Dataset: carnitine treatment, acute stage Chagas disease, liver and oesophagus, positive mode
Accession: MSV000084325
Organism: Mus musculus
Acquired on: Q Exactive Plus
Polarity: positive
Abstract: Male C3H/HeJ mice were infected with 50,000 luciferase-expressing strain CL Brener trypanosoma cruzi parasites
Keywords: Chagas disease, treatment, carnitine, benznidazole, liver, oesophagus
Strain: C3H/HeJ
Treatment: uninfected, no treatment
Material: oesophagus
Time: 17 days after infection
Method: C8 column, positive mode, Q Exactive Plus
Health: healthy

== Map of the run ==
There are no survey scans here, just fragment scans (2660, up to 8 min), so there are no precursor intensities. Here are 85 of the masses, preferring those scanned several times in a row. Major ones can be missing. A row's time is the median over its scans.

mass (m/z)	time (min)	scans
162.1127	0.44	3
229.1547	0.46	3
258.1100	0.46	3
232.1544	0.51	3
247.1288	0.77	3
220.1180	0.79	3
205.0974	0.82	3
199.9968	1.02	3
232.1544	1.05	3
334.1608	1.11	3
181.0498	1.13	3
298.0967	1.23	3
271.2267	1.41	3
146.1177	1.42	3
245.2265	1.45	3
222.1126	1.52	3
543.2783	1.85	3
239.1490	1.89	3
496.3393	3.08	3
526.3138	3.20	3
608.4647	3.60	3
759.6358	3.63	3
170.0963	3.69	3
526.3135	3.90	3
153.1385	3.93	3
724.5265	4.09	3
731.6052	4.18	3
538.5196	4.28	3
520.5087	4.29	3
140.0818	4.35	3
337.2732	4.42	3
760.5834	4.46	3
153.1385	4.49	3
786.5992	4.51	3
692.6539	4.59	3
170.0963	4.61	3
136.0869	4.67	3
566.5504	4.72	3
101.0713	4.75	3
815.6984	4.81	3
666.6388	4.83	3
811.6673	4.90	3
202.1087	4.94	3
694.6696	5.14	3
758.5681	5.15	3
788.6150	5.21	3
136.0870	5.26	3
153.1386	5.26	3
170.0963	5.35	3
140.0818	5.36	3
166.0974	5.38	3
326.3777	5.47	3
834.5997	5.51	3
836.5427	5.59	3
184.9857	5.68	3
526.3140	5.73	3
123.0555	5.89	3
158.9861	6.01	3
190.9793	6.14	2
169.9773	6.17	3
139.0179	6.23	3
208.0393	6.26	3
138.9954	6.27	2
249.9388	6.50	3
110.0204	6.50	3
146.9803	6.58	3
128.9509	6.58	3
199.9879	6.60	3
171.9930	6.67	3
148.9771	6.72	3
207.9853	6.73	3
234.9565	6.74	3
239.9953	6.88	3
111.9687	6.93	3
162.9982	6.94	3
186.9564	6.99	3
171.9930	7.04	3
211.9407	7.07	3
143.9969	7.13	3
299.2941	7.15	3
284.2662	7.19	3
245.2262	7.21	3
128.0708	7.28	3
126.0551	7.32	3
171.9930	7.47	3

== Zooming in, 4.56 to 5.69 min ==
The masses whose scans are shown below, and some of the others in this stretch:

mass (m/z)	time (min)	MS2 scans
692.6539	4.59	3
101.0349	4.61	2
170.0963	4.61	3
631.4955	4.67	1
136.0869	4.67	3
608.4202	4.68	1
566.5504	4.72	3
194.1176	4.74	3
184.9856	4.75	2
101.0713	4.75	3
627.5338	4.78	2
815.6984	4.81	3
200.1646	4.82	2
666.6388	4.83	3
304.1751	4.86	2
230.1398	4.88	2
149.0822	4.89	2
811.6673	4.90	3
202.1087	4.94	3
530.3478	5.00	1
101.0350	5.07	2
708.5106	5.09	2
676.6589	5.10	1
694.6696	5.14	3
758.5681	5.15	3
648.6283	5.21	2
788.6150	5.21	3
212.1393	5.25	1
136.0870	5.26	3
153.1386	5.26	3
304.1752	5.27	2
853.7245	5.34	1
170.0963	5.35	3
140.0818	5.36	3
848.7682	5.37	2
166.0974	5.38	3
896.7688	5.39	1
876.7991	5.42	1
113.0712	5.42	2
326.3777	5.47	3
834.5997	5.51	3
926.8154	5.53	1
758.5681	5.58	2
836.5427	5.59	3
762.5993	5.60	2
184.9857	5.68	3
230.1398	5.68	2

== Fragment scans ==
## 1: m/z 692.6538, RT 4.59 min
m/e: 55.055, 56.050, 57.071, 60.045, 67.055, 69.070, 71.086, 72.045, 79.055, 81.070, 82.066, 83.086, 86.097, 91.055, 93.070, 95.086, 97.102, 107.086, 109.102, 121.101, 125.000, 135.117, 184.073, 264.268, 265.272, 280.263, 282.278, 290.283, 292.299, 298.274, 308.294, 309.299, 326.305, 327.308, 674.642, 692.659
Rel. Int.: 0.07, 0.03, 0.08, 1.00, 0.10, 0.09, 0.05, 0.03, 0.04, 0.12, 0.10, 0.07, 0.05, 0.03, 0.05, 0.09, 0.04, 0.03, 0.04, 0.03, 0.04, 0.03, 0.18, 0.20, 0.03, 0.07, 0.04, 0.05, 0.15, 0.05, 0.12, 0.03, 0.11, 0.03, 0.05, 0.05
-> Best ion formula, uncertain: C44H86NO4+. This ion alone may not settle the call. (p = 0.77).
Assigned peaks: 692.659 C44H86NO4+ precursor; 326.305 C20H40NO2+; 298.274 C18H36NO2+; 292.299 C20H38N+; 280.263 C18H34NO+; 109.102 C8H13+; 97.102 C7H13+; 95.086 C7H11+; 93.070 C7H9+; 86.097 C5H12N+; 83.086 C6H11+; 82.066 C5H8N+; 81.070 C6H9+; 79.055 C6H7+; 71.086 C5H11+; 69.070 C5H9+; 67.055 C5H7+; 60.045 C2H6NO+; 57.071 C4H9+; 55.055 C4H7+

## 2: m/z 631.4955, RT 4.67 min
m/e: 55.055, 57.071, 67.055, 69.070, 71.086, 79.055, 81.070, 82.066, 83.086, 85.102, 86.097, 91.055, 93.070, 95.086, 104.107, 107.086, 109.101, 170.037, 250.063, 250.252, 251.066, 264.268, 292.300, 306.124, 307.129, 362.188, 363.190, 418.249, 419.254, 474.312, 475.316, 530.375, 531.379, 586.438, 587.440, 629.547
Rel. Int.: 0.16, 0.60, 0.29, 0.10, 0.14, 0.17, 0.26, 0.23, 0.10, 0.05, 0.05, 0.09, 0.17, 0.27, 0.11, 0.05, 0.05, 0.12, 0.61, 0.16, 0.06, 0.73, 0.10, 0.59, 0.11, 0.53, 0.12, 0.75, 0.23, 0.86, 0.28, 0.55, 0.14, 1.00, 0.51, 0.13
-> Precursor loses C2H7N to 586.438. By mass alone: 104.107 C5H14NO+, 95.086 C7H11+, 93.070 C7H9+, 91.055 C7H7+, 85.102 C6H13+, 83.086 C6H11+, 82.066 C5H8N+, 81.070 C6H9+, 79.055 C6H7+, 71.086 C5H11+, 69.070 C5H9+, 67.055 C5H7+, 57.071 C4H9+, 55.055 C4H7+.

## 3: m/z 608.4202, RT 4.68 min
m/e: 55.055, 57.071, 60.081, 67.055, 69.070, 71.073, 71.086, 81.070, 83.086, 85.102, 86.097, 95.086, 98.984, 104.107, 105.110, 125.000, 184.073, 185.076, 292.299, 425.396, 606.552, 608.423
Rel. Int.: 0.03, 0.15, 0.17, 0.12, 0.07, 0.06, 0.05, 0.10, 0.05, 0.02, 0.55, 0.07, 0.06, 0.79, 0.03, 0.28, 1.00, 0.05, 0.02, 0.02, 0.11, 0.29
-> Best ion formula, uncertain: C36H60NNaO3P+. This ion alone may not settle the call.

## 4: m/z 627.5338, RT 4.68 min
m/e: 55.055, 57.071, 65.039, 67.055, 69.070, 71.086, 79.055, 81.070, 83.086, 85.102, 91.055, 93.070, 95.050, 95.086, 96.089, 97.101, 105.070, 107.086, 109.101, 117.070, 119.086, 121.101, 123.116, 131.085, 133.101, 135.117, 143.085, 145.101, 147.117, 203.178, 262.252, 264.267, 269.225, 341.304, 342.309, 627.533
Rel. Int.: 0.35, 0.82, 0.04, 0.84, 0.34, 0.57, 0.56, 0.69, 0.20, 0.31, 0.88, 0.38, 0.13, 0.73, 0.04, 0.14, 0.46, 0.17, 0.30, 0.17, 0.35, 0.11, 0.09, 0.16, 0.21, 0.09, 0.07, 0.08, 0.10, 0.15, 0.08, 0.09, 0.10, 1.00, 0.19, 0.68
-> Best ion formula, uncertain: C41H71O4+. (p = 0.51).
Assigned peaks: 627.533 C41H71O4+ precursor; 147.117 C11H15+; 145.101 C11H13+; 143.085 C11H11+; 135.117 C10H15+; 133.101 C10H13+; 131.085 C10H11+; 123.116 C9H15+; 121.101 C9H13+; 119.086 C9H11+; 117.070 C9H9+; 109.101 C8H13+; 107.086 C8H11+; 105.070 C8H9+; 97.101 C7H13+; 95.086 C7H11+; 95.050 C6H7O+; 93.070 C7H9+; 91.055 C7H7+; 85.102 C6H13+; 83.086 C6H11+; 81.070 C6H9+; 79.055 C6H7+; 71.086 C5H11+; 69.070 C5H9+; 67.055 C5H7+; 65.039 C5H5+; 57.071 C4H9+; 55.055 C4H7+

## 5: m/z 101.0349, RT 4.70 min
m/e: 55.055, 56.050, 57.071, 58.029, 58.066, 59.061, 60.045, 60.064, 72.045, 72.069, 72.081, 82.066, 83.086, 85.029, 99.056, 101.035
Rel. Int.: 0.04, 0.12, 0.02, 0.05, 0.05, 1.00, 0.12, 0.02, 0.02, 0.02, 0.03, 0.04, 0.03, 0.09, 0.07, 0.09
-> Likely formula C3H4N2O2 ([M+H]+, ion C3H5N2O2+). Much of the strong signal is not assigned to this ion.

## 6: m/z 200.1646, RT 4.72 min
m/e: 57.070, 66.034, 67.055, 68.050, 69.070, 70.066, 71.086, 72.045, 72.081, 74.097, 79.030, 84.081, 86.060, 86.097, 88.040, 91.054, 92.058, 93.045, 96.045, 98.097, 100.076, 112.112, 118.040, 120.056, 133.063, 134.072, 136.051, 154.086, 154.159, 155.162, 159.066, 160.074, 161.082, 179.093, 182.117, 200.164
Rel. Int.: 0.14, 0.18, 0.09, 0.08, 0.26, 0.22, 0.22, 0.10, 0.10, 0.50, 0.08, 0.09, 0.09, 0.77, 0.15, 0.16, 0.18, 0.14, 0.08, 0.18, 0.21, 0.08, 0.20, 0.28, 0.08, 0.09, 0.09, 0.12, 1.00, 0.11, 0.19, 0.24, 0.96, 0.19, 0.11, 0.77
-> Likely formula C11H21NO2 ([M+H]+, ion C11H22NO2+). (p = 0.76).
Assigned peaks: 200.164 C11H22NO2+ precursor; 154.159 C10H20N+ (loss of CH2O2); 112.112 C7H14N+ (loss of C4H8O2); 100.076 C5H10NO+; 98.097 C6H12N+; 96.045 C5H6NO+; 91.054 C7H7+; 88.040 C3H6NO2+; 86.097 C5H12N+; 86.060 C4H8NO+; 84.081 C5H10N+; 74.097 C4H12N+; 72.081 C4H10N+; 72.045 C3H6NO+; 71.086 C5H11+; 70.066 C4H8N+; 69.070 C5H9+; 68.050 C4H6N+; 67.055 C5H7+; 66.034 C4H4N+; 57.070 C4H9+

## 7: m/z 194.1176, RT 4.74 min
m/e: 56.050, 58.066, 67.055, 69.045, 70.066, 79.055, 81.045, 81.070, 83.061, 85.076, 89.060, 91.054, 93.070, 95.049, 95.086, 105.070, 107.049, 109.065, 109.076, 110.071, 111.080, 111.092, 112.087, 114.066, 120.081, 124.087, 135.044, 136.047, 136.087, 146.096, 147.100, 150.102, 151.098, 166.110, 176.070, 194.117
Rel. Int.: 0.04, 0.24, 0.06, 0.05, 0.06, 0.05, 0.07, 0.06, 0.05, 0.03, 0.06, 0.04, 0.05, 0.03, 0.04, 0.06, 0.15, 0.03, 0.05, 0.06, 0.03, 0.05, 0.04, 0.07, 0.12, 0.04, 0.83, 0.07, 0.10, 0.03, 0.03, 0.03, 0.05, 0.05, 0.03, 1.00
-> Likely formula C11H15NO2 ([M+H]+, ion C11H16NO2+). (p = 0.74).
Assigned peaks: 194.117 C11H16NO2+ precursor; 146.096 C10H12N+ (loss of CH4O2); 135.044 C8H7O2+ (loss of C3H9N); 120.081 C8H10N+ (loss of C3H6O2); 109.065 C7H9O+ (loss of C4H7NO); 107.049 C7H7O+ (loss of C4H9NO); 105.070 C8H9+ (loss of C3H7NO2); 95.086 C7H11+ (loss of C4H5NO2); 93.070 C7H9+; 91.054 C7H7+; 81.070 C6H9+; 79.055 C6H7+; 70.066 C4H8N+; 67.055 C5H7+; 58.066 C3H8N+; 56.050 C3H6N+

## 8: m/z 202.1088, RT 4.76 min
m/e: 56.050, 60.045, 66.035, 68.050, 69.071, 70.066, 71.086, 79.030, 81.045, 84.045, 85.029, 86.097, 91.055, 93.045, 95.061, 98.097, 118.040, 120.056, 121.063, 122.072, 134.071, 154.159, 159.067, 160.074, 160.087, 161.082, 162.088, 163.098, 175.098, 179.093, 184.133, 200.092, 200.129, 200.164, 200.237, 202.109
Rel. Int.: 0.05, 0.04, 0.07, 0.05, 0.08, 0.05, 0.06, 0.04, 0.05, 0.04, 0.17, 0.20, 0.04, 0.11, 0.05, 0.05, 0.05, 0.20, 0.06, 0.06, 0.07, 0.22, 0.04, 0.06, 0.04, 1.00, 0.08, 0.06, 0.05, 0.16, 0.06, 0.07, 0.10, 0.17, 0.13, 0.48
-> Best ion formula, uncertain: C10H12N5+. A better scan would help confirm this. (p = 0.83).
Assigned peaks: 202.109 C10H12N5+ precursor; 175.098 C9H11N4+ (loss of HCN); 163.098 C8H11N4+ (loss of C2HN); 161.082 C8H9N4+ (loss of C2H3N); 160.087 C9H10N3+ (loss of CH2N2); 159.067 C8H7N4+ (loss of C2H5N); 134.071 C7H8N3+ (loss of C3H4N2); 122.072 C6H8N3+ (loss of C4H4N2); 120.056 C6H6N3+ (loss of C4H6N2); 118.040 C6H4N3+ (loss of C4H8N2); 95.061 C5H7N2+; 93.045 C5H5N2+; 91.055 C7H7+; 81.045 C4H5N2+; 79.030 C4H3N2+; 70.066 C4H8N+; 69.071 C5H9+; 68.050 C4H6N+; 66.035 C4H4N+; 56.050 C3H6N+

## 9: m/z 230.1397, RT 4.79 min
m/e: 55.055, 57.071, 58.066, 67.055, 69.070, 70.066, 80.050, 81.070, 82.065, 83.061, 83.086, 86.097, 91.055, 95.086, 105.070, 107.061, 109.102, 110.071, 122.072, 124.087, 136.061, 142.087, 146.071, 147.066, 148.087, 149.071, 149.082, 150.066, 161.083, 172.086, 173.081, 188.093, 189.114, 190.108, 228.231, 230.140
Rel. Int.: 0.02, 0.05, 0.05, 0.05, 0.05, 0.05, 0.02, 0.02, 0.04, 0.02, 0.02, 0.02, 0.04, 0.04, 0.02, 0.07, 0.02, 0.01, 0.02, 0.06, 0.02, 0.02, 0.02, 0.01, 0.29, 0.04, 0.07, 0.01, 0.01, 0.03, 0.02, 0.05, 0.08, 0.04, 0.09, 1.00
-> Likely formula C12H15N5 ([M+H]+, ion C12H16N5+). A better scan would help confirm this. (p = 0.75).
Assigned peaks: 230.140 C12H16N5+ precursor; 190.108 C9H12N5+ (loss of C3H4); 189.114 C10H13N4+ (loss of C2H3N); 188.093 C9H10N5+ (loss of C3H6); 161.083 C8H9N4+ (loss of C4H7N); 149.082 C7H9N4+ (loss of C5H7N); 149.071 C6H7N5+•; 148.087 C8H10N3+ (loss of C4H6N2); 147.066 C7H7N4+ (loss of C5H9N); 146.071 C8H8N3+ (loss of C4H8N2); 136.061 C5H6N5+ (loss of C7H10); 124.087 C6H10N3+; 122.072 C6H8N3+; 110.071 C5H8N3+; 109.102 C8H13+; 107.061 C6H7N2+; 105.070 C8H9+; 95.086 C7H11+; 91.055 C7H7+; 86.097 C5H12N+; 83.086 C6H11+; 83.061 C4H7N2+; 82.065 C5H8N+; 81.070 C6H9+; 80.050 C5H6N+; 70.066 C4H8N+; 69.070 C5H9+; 67.055 C5H7+; 58.066 C3H8N+; 57.071 C4H9+; 55.055 C4H7+

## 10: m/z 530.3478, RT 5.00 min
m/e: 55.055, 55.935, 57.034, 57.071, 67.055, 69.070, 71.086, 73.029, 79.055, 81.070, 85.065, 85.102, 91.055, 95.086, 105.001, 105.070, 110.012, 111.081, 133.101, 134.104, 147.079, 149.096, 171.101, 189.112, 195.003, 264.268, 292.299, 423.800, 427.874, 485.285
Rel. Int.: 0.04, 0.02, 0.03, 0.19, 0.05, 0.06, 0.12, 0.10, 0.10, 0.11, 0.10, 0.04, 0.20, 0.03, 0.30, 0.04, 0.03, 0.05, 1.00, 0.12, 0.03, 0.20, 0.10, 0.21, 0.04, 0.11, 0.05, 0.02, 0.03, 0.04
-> Likely formula C31H44O6 ([M+NH4]+, ion C31H48NO6+). (p = 0.86). Class: Benzene and substituted derivatives.
Assigned peaks: 264.268 C18H34N+; 189.112 C9H17O4+; 171.101 C9H15O3+; 149.096 C10H13O+; 133.101 C10H13+; 111.081 C7H11O+; 91.055 C7H7+; 85.102 C6H13+; 85.065 C5H9O+; 81.070 C6H9+; 79.055 C6H7+; 73.029 C3H5O2+; 71.086 C5H11+; 69.070 C5H9+; 67.055 C5H7+; 57.071 C4H9+; 55.055 C4H7+

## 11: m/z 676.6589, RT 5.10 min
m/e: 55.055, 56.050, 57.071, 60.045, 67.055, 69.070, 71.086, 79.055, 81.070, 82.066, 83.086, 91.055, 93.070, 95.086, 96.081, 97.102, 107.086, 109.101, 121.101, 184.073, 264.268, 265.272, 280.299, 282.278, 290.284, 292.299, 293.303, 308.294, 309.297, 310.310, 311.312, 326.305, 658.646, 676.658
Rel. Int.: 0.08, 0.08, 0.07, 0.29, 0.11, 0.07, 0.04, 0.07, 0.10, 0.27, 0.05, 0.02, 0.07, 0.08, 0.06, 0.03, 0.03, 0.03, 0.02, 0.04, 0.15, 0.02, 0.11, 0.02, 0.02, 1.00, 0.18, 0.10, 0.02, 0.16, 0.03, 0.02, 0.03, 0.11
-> The ion is C44H86NO3+.

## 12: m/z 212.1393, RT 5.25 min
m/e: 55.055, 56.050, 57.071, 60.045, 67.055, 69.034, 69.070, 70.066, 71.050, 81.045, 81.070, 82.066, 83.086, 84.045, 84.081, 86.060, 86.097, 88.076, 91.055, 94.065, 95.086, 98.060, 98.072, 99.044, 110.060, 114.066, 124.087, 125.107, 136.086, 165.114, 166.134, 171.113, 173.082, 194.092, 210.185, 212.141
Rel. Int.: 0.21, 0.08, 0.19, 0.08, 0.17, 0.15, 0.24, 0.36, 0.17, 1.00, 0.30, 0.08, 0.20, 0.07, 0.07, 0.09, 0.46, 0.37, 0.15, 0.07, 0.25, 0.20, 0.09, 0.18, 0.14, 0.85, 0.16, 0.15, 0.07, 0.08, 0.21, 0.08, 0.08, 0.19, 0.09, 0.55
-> Best ion formula, uncertain: C10H18N3O2+. (p = 0.78).
Assigned peaks: 212.141 C10H18N3O2+ precursor; 171.113 C8H15N2O2+ (loss of C2H3N); 166.134 C9H16N3+ (loss of CH2O2); 125.107 C7H13N2+ (loss of C3H5NO2); 124.087 C6H10N3+ (loss of C4H8O2); 114.066 C4H8N3O+ (loss of C6H10O); 110.060 C6H8NO+; 99.044 C5H7O2+; 98.072 C4H8N3+; 98.060 C5H8NO+; 95.086 C7H11+; 94.065 C6H8N+; 91.055 C7H7+; 88.076 C4H10NO+; 86.097 C5H12N+; 86.060 C4H8NO+; 84.081 C5H10N+; 84.045 C4H6NO+; 83.086 C6H11+; 82.066 C5H8N+; 81.070 C6H9+; 81.045 C4H5N2+; 71.050 C4H7O+; 70.066 C4H8N+; 69.070 C5H9+; 69.034 C4H5O+; 67.055 C5H7+; 60.045 C2H6NO+; 57.071 C4H9+; 56.050 C3H6N+; 55.055 C4H7+
Candidates for C10H17N3O2 [M+H]+, with the chance of each: 2-(1H-imidazol-5-ylmethylamino)-4-methylpentanoic acid, CC(C)CC(NCc1cnc[nH]1)C(=O)O, p=0.07; CCC(C)C(NCc1cnc[nH]1)C(=O)O (in silico), p=0.03; none of these, p=0.90

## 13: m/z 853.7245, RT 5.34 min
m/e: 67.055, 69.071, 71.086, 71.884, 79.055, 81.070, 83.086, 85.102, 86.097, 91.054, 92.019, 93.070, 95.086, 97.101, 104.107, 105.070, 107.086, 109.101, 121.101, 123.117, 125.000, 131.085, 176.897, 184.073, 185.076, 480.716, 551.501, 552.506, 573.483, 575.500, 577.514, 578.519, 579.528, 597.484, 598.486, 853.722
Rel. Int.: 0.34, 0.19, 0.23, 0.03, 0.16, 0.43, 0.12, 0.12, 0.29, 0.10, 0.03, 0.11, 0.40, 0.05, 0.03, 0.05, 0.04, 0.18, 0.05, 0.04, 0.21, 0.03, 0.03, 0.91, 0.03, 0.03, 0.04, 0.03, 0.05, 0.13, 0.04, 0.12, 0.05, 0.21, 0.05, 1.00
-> By mass alone: 121.101 C9H13+, 109.101 C8H13+, 105.070 C8H9+, 97.101 C7H13+, 95.086 C7H11+, 93.070 C7H9+, 91.054 C7H7+, 86.097 C5H12N+, 85.102 C6H13+, 83.086 C6H11+, 81.070 C6H9+, 79.055 C6H7+, 71.086 C5H11+, 69.071 C5H9+, 67.055 C5H7+.

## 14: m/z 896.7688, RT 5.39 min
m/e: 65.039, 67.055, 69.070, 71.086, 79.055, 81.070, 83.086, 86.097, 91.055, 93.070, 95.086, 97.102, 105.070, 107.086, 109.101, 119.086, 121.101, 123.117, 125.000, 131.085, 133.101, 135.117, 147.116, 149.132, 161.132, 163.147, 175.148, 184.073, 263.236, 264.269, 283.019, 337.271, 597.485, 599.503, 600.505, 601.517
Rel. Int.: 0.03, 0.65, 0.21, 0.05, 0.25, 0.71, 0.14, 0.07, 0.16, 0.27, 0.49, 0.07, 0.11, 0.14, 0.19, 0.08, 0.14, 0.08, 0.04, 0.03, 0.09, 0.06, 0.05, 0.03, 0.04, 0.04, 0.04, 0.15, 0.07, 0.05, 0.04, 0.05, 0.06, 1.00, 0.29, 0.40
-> triacylglycerol; TG 54:6; C57H98O6; [M+NH4]+.
Assigned peaks: 599.503 C39H67O4+; 264.269 C18H34N+; 161.132 C12H17+; 147.116 C11H15+; 135.117 C10H15+; 133.101 C10H13+; 123.117 C9H15+; 121.101 C9H13+; 119.086 C9H11+; 109.101 C8H13+; 107.086 C8H11+; 105.070 C8H9+; 97.102 C7H13+; 95.086 C7H11+; 93.070 C7H9+; 91.055 C7H7+; 83.086 C6H11+; 81.070 C6H9+; 79.055 C6H7+; 71.086 C5H11+; 69.070 C5H9+; 67.055 C5H7+

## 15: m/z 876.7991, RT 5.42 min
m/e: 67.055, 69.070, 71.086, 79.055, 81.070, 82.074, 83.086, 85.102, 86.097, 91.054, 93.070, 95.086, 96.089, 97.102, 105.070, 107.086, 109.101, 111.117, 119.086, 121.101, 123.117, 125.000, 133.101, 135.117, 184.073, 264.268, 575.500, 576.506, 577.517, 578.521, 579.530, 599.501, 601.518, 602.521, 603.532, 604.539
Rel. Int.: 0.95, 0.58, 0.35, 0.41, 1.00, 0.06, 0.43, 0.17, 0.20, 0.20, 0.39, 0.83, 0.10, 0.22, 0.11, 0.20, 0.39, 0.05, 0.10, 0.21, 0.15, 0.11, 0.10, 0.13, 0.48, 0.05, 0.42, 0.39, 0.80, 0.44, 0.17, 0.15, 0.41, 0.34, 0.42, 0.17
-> Precursor ion composition C55H106NO6+; no structure assigned.
Assigned peaks: 264.268 C18H34N+; 135.117 C10H15+; 133.101 C10H13+; 123.117 C9H15+; 121.101 C9H13+; 119.086 C9H11+; 111.117 C8H15+; 109.101 C8H13+; 107.086 C8H11+; 105.070 C8H9+; 97.102 C7H13+; 95.086 C7H11+; 93.070 C7H9+; 91.054 C7H7+; 86.097 C5H12N+; 85.102 C6H13+; 83.086 C6H11+; 81.070 C6H9+; 79.055 C6H7+; 71.086 C5H11+; 69.070 C5H9+; 67.055 C5H7+

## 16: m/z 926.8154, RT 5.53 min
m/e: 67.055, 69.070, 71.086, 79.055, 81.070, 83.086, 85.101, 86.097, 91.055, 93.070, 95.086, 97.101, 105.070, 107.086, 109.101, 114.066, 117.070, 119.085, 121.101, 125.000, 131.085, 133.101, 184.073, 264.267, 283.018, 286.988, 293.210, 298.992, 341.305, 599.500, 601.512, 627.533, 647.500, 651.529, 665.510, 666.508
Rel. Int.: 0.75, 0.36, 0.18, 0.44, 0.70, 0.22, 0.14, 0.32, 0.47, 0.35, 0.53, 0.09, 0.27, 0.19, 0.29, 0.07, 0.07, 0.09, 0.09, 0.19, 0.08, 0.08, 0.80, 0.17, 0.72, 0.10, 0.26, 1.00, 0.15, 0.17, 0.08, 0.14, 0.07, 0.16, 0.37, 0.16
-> By mass alone: 133.101 C10H13+, 131.085 C10H11+, 121.101 C9H13+, 119.085 C9H11+, 117.070 C9H9+, 114.066 C4H8N3O+, 109.101 C8H13+, 107.086 C8H11+, 105.070 C8H9+, 97.101 C7H13+, 95.086 C7H11+, 93.070 C7H9+, 91.055 C7H7+, 86.097 C5H12N+, 85.101 C6H13+, 83.086 C6H11+, 81.070 C6H9+, 79.055 C6H7+, 71.086 C5H11+, 69.070 C5H9+, 67.055 C5H7+. Possible markers: 91.055 (benzyl or tropylium).

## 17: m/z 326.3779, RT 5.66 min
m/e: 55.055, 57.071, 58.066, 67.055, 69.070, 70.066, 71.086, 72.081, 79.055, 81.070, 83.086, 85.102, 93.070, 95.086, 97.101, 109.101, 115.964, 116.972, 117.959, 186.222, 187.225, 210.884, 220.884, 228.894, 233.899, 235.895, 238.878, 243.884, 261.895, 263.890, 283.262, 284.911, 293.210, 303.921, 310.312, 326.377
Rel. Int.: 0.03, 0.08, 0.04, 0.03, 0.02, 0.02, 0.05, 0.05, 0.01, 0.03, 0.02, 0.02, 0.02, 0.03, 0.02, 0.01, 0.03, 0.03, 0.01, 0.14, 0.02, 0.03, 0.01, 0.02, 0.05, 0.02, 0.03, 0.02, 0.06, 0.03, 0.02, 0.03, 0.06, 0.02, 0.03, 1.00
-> The ion is C22H48N+.

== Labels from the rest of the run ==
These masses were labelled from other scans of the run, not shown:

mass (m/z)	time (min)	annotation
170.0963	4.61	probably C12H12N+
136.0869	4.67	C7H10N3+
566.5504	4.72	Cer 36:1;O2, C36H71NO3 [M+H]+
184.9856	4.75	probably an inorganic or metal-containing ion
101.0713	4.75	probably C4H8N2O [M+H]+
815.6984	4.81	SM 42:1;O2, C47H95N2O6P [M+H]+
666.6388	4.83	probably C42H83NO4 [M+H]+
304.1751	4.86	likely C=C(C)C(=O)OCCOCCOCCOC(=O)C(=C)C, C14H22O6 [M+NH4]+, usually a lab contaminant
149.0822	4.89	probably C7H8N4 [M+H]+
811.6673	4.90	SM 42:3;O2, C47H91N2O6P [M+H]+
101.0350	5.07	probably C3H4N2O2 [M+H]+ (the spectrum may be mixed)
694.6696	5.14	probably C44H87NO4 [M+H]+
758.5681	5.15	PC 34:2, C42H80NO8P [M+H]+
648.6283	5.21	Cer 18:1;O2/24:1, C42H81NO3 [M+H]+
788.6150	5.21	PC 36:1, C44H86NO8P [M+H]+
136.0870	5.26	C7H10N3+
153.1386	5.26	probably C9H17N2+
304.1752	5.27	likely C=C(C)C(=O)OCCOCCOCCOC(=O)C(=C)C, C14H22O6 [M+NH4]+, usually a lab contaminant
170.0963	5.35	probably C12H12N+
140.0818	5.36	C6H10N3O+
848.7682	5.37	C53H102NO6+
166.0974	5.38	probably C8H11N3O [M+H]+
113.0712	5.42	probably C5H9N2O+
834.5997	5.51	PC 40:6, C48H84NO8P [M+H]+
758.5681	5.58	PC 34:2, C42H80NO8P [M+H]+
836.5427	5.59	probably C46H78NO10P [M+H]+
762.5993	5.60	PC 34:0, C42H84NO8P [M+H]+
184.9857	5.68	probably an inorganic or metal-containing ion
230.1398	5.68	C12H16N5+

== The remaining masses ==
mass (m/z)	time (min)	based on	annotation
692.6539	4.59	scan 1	tentatively C44H86NO4+
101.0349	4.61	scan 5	probably C3H4N2O2 [M+H]+ (the spectrum may be mixed)
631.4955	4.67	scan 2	no label
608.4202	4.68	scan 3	tentatively C36H60NNaO3P+
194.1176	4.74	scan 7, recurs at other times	probably C11H15NO2 [M+H]+ (perhaps background, or a peak's tail)
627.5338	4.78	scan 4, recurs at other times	tentatively C41H71O4+ (perhaps background, or a peak's tail)
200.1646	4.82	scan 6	probably C11H21NO2 [M+H]+
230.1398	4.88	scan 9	probably C12H15N5 [M+H]+
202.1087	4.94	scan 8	tentatively C10H12N5+
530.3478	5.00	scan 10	probably C31H44O6 [M+NH4]+
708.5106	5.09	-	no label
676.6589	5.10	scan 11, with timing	probably [M+H-H2O]+ of the molecule that gives 694.6696 (C44H87NO4)
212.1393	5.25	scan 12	tentatively C10H18N3O2+
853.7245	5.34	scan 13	no label
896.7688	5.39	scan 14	TG 54:6, C57H98O6 [M+NH4]+
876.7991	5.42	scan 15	C55H106NO6+
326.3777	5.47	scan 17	probably C22H48N+
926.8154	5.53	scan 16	no label

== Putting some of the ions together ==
- At 5.14 min, 2 masses probably come from one molecule, C44H87NO4: 694.6696 [M+H]+ and 676.6589 [M+H-H2O]+.